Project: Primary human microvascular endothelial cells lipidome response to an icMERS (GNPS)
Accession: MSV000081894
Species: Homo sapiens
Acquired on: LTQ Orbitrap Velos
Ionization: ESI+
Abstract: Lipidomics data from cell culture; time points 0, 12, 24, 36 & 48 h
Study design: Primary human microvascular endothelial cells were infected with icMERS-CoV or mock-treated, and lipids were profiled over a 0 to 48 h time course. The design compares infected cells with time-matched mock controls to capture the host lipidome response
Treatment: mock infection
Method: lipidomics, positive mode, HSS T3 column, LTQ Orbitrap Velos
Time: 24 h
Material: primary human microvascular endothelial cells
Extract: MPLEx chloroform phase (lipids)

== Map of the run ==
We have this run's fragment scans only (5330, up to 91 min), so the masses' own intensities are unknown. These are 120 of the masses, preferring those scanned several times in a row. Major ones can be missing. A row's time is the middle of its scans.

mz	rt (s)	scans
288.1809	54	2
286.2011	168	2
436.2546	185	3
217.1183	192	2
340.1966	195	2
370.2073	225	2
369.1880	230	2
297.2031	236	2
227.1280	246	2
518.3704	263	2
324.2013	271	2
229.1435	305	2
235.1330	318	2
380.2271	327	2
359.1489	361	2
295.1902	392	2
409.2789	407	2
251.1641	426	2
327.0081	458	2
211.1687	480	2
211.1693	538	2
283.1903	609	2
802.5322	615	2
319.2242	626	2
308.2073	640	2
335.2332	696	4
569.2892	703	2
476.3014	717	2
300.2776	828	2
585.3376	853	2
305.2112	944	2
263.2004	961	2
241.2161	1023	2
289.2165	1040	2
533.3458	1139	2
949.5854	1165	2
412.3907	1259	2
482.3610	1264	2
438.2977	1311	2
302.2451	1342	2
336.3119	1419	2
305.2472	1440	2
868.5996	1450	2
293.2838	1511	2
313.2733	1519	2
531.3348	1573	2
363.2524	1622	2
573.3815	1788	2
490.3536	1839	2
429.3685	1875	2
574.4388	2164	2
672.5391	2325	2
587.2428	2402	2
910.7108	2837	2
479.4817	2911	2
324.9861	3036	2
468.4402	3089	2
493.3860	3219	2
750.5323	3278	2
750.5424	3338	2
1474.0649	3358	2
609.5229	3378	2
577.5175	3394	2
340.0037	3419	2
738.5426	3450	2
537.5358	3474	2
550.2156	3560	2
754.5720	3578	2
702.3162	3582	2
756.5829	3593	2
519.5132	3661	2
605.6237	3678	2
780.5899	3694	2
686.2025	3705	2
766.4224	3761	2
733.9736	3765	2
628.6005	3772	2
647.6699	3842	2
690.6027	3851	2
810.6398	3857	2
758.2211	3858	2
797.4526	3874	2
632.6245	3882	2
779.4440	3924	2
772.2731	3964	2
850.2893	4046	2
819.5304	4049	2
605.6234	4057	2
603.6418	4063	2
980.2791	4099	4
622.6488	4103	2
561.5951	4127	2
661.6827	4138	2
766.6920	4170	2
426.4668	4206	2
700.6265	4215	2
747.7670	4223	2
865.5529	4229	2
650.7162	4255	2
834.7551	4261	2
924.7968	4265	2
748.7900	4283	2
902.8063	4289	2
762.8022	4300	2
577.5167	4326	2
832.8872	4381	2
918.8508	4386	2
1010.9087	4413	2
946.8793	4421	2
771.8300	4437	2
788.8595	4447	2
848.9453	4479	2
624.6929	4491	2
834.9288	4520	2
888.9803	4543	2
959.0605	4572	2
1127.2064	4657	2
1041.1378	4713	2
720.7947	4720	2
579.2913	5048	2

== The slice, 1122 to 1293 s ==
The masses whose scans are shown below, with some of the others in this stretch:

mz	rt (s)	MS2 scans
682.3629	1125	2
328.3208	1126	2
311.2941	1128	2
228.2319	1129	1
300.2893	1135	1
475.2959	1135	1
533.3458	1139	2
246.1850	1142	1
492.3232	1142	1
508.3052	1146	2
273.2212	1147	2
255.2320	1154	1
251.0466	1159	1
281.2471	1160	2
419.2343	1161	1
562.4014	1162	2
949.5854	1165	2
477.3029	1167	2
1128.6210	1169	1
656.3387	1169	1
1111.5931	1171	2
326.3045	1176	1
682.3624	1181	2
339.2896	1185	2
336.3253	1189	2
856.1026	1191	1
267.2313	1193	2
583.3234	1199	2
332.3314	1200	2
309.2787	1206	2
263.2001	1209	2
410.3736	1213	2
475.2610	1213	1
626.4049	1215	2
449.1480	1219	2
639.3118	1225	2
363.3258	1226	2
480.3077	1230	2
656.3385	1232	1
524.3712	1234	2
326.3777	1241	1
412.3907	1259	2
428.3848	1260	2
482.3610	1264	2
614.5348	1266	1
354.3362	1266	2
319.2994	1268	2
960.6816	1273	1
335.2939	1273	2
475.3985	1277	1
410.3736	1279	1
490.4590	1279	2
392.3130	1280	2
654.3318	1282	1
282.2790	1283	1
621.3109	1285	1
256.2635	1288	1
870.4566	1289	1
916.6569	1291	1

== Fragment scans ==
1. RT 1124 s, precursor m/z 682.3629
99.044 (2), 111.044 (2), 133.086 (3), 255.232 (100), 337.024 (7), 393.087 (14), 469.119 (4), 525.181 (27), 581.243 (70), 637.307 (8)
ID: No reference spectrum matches. Candidate ion formulas, none certain: C31H56NO15+, score 0.75. Assuming C31H56NO15+: peaks explained: 637.307 C29H49O15+, 581.243 C25H41O15+, 525.181 C21H33O15+, 393.087 C11H21O15+, 255.232 C16H31O2+.

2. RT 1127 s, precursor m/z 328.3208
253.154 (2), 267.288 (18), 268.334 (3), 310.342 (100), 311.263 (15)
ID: Ion formula C20H42NO2+; adduct and structure open. Much of the strong signal is not assigned to this ion.

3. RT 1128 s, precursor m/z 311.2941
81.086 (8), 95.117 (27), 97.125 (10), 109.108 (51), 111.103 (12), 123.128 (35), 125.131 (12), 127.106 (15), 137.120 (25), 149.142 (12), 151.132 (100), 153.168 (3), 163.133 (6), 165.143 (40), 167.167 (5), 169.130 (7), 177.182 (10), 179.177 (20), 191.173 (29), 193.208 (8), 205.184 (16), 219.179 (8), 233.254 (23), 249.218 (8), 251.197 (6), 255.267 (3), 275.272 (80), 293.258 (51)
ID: Ion formula C20H39O2+; adduct and structure open. A better scan would help confirm this. Much of the strong signal is not assigned to this ion.

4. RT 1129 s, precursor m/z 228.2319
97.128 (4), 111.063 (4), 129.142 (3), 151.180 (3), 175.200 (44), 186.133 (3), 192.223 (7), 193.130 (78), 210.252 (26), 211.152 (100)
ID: Tentative composition C14H30NO+. A better scan would help confirm this. Much of the strong signal is not assigned to this ion.

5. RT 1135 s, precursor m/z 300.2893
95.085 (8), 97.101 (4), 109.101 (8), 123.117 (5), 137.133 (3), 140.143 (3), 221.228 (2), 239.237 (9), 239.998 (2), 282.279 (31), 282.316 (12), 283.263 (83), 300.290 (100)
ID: Tentatively Palmitoylethanolamide, CCCCCCCCCCCCCCCC(=O)NCCO or a related isomer (C18H37NO2, [M+H]+). (p = 0.59). Class: Organonitrogen compounds.
Annotated peaks:
- 300.290: precursor
- 283.263: C18H35O2+ (NH3 lost)
- 282.279: C18H36NO+ (H2O lost)
- 239.237: C16H31O+ (C2H7NO lost)
- 123.117: C9H15+
- 109.101: C8H13+
- 97.101: C7H13+
- 95.085: C7H11+

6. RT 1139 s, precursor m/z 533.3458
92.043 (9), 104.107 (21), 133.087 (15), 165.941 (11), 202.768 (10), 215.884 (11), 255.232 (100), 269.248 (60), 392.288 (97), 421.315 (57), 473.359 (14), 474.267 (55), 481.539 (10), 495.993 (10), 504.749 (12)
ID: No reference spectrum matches. Formula: undetermined. Low-mass fragments fit 133.087 C6H13O3+, 104.107 C5H14NO+. Often a marker: 133.087 (polyethylene glycol unit), 104.107 (choline); isomers are possible.

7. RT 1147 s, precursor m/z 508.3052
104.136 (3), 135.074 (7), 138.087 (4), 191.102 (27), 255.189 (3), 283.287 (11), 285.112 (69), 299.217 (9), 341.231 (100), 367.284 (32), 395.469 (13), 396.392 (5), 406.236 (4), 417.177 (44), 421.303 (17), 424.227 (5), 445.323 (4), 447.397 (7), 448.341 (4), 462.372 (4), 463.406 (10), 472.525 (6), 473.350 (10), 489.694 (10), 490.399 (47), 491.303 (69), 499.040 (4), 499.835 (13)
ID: Ion formula C31H42NO5+; adduct and structure open. A better scan would help confirm this.

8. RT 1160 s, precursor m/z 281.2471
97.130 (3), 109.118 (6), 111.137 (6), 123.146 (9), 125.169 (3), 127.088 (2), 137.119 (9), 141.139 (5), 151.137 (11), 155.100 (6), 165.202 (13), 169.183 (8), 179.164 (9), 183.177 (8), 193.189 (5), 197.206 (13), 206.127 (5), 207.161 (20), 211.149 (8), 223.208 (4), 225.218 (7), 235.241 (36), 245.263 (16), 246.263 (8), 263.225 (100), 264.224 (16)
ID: Tentative composition C18H33O2+. Much of the strong signal is not assigned to this ion.

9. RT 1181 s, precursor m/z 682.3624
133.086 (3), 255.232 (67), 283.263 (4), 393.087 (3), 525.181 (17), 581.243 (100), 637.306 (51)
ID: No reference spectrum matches. Candidate ion formulas, none certain: C31H56NO15+, score 0.42. Mass differences fit C2H7N to 637.306.

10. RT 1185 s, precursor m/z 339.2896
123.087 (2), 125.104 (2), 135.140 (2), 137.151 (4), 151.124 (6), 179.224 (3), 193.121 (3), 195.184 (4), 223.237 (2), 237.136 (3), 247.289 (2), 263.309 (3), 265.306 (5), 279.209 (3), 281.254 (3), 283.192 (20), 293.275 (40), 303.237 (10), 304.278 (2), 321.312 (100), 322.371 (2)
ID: Ion formula C21H39O3+; adduct and structure open. A better scan would help confirm this. Much of the strong signal is not assigned to this ion.

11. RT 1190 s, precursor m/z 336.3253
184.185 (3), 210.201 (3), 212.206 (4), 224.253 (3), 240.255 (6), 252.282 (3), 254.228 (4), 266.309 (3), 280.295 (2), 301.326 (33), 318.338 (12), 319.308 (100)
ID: Ion formula C22H42NO+; adduct and structure open. A better scan would help confirm this. Much of the strong signal is not assigned to this ion.

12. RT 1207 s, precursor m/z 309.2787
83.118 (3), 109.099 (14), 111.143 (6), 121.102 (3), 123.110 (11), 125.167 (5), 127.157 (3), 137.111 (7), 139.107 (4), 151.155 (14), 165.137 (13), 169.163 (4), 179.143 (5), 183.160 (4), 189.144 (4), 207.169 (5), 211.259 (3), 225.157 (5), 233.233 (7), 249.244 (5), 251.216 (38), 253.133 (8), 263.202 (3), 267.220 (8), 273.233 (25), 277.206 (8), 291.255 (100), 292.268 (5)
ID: Tentative composition C20H37O2+. Much of the strong signal is not assigned to this ion.

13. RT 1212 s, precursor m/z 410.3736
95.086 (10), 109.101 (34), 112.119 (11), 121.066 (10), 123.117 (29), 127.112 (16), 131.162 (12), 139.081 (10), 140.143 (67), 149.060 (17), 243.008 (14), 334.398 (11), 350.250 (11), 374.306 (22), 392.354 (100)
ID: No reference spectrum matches. Formula: undetermined. Low-mass fragments fit 140.143 C9H18N+, 127.112 C8H15O+, 123.117 C9H15+, 109.101 C8H13+, 95.086 C7H11+.

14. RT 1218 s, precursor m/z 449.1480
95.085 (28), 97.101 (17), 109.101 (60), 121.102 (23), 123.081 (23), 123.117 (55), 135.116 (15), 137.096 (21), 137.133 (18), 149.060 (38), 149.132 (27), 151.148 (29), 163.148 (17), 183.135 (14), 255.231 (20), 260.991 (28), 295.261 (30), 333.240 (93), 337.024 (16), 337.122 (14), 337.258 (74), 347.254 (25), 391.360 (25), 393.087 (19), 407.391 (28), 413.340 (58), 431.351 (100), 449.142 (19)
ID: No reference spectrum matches. Formula: undetermined. Mass differences fit C4H8 to 393.087. Low-mass fragments fit 163.148 C12H19+, 151.148 C11H19+, 149.132 C11H17+, 137.133 C10H17+, 137.096 C9H13O+, 135.116 C10H15+, 123.117 C9H15+, 123.081 C8H11O+, 121.102 C9H13+, 109.101 C8H13+, 97.101 C7H13+, 95.085 C7H11+.

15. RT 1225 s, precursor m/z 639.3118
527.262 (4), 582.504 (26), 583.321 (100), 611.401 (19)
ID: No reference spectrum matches. Candidate ion formulas, none certain: C31H47N2O12+, score 0.10.

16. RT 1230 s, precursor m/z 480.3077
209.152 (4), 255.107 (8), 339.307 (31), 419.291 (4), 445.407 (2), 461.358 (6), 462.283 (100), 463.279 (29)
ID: Ion formula C23H47NO7P+; adduct and structure open. A better scan would help confirm this. Much of the strong signal is not assigned to this ion.

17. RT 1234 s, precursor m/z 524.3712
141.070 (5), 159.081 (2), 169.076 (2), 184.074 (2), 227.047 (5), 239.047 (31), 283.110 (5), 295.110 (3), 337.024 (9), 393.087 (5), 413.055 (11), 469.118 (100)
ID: Ion formula C26H55NO7P+; adduct and structure open. Much of the strong signal is not assigned to this ion.

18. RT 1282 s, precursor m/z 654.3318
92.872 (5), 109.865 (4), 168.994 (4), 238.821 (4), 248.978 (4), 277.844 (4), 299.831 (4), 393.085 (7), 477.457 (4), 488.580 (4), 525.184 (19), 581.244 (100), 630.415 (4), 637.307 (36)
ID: Tentative composition C33H54NO8P2+. The call may need more than this one scan. (p = 0.64).
Structure candidates for C33H50O8P2 [M+NH4]+, most likely first:
- CC(C)(C)c1ccc(OP2(=O)OCC3(CO2)COP(=O)(Oc2ccc(C(C)(C)C)cc2C(C)(C)C)OC3)c(C(C)(C)C)c1, p=30%
- other, p=70%
Annotated peaks:
- 637.307: C33H51O8P2+ (NH3 lost)
- 581.244: C29H43O8P2+ (C4H11N lost)
- 393.085: C15H23O8P2+

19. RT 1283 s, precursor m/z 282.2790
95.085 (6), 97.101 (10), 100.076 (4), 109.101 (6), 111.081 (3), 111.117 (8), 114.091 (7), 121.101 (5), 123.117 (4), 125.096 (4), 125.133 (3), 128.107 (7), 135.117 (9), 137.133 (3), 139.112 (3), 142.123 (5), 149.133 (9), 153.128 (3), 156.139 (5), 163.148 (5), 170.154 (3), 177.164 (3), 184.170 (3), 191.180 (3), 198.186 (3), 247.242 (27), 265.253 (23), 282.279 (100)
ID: Tentatively the lipid FA 18:1 amide (C18H35NO, [M+H]+). (p = 0.53).
Annotated peaks:
- 282.279: precursor
- 265.253: C18H33O+ (NH3 lost)
- 247.242: C18H31+ (H2O + NH3 lost)
- 198.186: C12H24NO+ (C6H12 lost)
- 184.170: C11H22NO+ (C7H14 lost)
- 170.154: C10H20NO+
- 156.139: C9H18NO+
- 153.128: C10H17O+
- 149.133: C11H17+
- 142.123: C8H16NO+
- 139.112: C9H15O+
- 137.133: C10H17+
- 135.117: C10H15+
- 128.107: C7H14NO+
- 125.133: C9H17+
- 125.096: C8H13O+
- 123.117: C9H15+
- 121.101: C9H13+
- 114.091: C6H12NO+
- 111.117: C8H15+
- 111.081: C7H11O+
- 109.101: C8H13+
- 100.076: C5H10NO+
- 97.101: C7H13+
- 95.085: C7H11+

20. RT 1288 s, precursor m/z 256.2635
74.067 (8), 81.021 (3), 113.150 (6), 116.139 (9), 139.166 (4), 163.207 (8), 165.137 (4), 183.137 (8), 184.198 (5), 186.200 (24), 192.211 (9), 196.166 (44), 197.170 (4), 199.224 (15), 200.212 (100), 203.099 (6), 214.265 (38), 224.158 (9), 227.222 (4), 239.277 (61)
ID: Tentative composition C16H34NO+. A better scan would help confirm this.

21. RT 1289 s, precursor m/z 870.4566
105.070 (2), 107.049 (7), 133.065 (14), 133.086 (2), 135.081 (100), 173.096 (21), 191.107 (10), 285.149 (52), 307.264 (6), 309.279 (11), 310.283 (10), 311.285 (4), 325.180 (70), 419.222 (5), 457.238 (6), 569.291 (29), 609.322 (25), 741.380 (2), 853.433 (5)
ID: Likely formula C54H60O9 ([M+NH4]+, ion C54H64NO9+). (p = 0.82).
Structure candidates for C54H60O9 [M+NH4]+, most likely first:
- CC1(C)c2ccc(cc2)OCC(O)COc2ccc(cc2)C(C)(C)c2ccc(cc2)OCC(O)COc2ccc(cc2)C(C)(C)c2ccc(cc2)OCC(O)COc2ccc1cc2, p=16%
- CC(C)(c1ccc(O)cc1)c1ccc(OCC(O)COc2ccc(C(C)(C)c3ccc(OCC(O)COc4ccc(C(C)(C)c5ccc(OCC6CO6)cc5)cc4)cc3)cc2)cc1 (in silico), p=6%
- C=C(C)c1ccccc1OCC(O)COc1ccc(C(C)(C)c2ccc(OCC(O)COc3ccc(C(C)(C)c4ccc(OCC(O)COc5ccccc5)cc4)cc3)cc2)cc1 (in silico), p=3%
- other, p=75%
Annotated peaks:
- 853.433: C54H61O9+ (NH3 lost)
- 609.322: C39H45O6+
- 569.291: C36H41O6+
- 457.238: C30H33O4+
- 419.222: C27H31O4+
- 325.180: C21H25O3+
- 309.279: C20H37O2+
- 307.264: C20H35O2+
- 285.149: C18H21O3+
- 191.107: C12H15O2+
- 173.096: C12H13O+
- 135.081: C9H11O+
- 133.065: C9H9O+
- 107.049: C7H7O+

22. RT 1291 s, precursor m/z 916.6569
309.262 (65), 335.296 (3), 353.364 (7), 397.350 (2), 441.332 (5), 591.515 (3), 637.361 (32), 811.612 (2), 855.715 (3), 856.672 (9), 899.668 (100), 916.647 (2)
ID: Tentative composition C46H94NO16+. A better scan would help confirm this. Much of the strong signal is not assigned to this ion.

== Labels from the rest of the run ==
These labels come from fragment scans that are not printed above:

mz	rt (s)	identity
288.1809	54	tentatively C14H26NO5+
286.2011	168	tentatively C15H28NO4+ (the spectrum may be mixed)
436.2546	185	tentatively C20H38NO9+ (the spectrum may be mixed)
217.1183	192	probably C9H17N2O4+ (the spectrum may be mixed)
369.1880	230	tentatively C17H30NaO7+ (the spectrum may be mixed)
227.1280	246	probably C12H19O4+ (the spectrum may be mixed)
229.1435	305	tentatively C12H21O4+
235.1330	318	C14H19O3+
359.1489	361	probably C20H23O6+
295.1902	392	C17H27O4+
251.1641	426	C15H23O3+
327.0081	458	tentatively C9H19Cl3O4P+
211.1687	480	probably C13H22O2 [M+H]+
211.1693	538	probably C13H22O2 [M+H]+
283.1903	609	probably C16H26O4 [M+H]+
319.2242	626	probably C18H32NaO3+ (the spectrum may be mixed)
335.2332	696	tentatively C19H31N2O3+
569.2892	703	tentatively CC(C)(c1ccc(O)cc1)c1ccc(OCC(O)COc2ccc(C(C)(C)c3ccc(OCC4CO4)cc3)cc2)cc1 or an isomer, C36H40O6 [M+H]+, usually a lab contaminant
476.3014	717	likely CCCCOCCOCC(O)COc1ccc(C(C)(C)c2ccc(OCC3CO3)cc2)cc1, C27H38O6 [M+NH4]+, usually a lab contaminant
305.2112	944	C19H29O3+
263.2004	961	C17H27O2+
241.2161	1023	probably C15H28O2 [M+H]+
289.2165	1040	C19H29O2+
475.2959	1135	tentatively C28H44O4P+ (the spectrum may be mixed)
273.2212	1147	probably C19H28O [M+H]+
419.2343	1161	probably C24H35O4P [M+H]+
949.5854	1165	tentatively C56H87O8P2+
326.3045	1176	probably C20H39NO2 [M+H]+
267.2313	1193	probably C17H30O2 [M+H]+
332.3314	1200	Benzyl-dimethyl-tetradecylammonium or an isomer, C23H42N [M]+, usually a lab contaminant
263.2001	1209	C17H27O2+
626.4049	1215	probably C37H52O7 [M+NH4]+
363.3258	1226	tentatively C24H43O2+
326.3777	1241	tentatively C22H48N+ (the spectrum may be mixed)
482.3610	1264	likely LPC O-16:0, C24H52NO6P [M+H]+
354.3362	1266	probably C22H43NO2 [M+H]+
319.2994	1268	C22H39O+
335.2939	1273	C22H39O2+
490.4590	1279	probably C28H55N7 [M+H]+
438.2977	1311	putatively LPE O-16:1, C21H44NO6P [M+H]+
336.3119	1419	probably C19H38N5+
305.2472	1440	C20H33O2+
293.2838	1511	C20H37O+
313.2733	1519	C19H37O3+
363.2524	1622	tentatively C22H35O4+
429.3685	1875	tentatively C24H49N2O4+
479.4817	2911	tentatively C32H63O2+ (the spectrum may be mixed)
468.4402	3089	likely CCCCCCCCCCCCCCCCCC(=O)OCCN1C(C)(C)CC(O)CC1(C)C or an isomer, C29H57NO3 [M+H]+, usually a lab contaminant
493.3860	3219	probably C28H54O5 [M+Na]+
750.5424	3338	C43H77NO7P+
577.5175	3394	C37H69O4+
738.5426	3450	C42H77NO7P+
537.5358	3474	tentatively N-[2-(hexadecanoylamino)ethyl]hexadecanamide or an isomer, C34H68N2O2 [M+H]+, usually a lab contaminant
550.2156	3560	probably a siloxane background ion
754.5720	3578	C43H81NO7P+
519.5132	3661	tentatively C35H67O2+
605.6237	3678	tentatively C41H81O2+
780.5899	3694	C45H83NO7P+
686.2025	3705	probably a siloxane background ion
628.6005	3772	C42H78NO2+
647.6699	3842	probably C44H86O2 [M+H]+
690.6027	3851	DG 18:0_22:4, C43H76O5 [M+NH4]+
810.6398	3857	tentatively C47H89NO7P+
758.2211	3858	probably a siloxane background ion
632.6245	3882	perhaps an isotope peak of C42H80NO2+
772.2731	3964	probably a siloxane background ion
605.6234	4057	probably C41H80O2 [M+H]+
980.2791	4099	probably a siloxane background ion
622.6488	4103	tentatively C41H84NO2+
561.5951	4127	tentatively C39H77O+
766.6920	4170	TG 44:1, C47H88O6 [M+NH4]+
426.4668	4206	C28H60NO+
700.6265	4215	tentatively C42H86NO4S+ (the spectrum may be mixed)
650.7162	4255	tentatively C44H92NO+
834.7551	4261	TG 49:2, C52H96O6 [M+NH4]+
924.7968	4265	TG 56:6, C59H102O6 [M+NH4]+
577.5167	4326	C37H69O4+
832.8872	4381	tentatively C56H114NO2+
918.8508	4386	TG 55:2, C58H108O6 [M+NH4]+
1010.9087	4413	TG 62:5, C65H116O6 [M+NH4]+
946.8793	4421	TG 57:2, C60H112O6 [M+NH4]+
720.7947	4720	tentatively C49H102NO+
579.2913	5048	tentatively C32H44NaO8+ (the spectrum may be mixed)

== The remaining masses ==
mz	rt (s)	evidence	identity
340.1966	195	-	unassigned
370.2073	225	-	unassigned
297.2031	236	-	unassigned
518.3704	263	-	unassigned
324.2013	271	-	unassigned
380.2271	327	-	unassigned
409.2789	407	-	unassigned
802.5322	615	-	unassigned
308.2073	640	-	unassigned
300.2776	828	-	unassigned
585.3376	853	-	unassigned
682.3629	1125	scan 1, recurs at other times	unassigned (perhaps background, or a peak's tail)
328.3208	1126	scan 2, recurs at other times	probably C20H42NO2+ (the spectrum may be mixed) (perhaps background, or a peak's tail)
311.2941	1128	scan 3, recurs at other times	probably C20H39O2+ (the spectrum may be mixed) (perhaps background, or a peak's tail)
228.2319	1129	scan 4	tentatively C14H30NO+ (the spectrum may be mixed)
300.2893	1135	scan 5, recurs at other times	tentatively Palmitoylethanolamide or an isomer, C18H37NO2 [M+H]+ (perhaps background, or a peak's tail)
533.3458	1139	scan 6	unassigned
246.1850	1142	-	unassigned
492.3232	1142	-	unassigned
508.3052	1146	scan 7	probably C31H42NO5+
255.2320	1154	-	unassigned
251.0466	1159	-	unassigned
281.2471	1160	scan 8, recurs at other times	tentatively C18H33O2+ (the spectrum may be mixed) (perhaps background, or a peak's tail)
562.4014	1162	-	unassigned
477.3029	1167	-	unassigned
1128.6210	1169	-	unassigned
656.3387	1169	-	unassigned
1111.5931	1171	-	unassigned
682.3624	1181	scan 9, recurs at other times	unassigned (perhaps background, or a peak's tail)
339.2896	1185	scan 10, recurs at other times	probably C21H39O3+ (the spectrum may be mixed) (perhaps background, or a peak's tail)
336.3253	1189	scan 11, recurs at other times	probably C22H42NO+ (the spectrum may be mixed) (perhaps background, or a peak's tail)
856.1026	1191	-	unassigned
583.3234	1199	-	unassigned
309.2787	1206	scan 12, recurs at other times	tentatively C20H37O2+ (the spectrum may be mixed) (perhaps background, or a peak's tail)
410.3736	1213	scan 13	unassigned
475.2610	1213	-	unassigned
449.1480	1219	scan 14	unassigned
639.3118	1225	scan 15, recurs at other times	unassigned (perhaps background, or a peak's tail)
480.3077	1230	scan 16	probably C23H47NO7P+ (the spectrum may be mixed)
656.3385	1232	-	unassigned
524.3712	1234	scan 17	probably C26H55NO7P+ (the spectrum may be mixed)
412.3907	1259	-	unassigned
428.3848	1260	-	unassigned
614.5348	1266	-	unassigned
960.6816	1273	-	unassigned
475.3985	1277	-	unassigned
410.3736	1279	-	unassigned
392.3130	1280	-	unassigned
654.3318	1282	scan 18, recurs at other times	tentatively C33H54NO8P2+ (perhaps background, or a peak's tail)
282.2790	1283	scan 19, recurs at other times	tentatively FA 18:1 amide, C18H35NO [M+H]+, usually a lab contaminant (perhaps background, or a peak's tail)
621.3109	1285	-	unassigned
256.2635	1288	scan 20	tentatively C16H34NO+
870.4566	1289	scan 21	probably C54H60O9 [M+NH4]+
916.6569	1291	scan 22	tentatively C46H94NO16+ (the spectrum may be mixed)
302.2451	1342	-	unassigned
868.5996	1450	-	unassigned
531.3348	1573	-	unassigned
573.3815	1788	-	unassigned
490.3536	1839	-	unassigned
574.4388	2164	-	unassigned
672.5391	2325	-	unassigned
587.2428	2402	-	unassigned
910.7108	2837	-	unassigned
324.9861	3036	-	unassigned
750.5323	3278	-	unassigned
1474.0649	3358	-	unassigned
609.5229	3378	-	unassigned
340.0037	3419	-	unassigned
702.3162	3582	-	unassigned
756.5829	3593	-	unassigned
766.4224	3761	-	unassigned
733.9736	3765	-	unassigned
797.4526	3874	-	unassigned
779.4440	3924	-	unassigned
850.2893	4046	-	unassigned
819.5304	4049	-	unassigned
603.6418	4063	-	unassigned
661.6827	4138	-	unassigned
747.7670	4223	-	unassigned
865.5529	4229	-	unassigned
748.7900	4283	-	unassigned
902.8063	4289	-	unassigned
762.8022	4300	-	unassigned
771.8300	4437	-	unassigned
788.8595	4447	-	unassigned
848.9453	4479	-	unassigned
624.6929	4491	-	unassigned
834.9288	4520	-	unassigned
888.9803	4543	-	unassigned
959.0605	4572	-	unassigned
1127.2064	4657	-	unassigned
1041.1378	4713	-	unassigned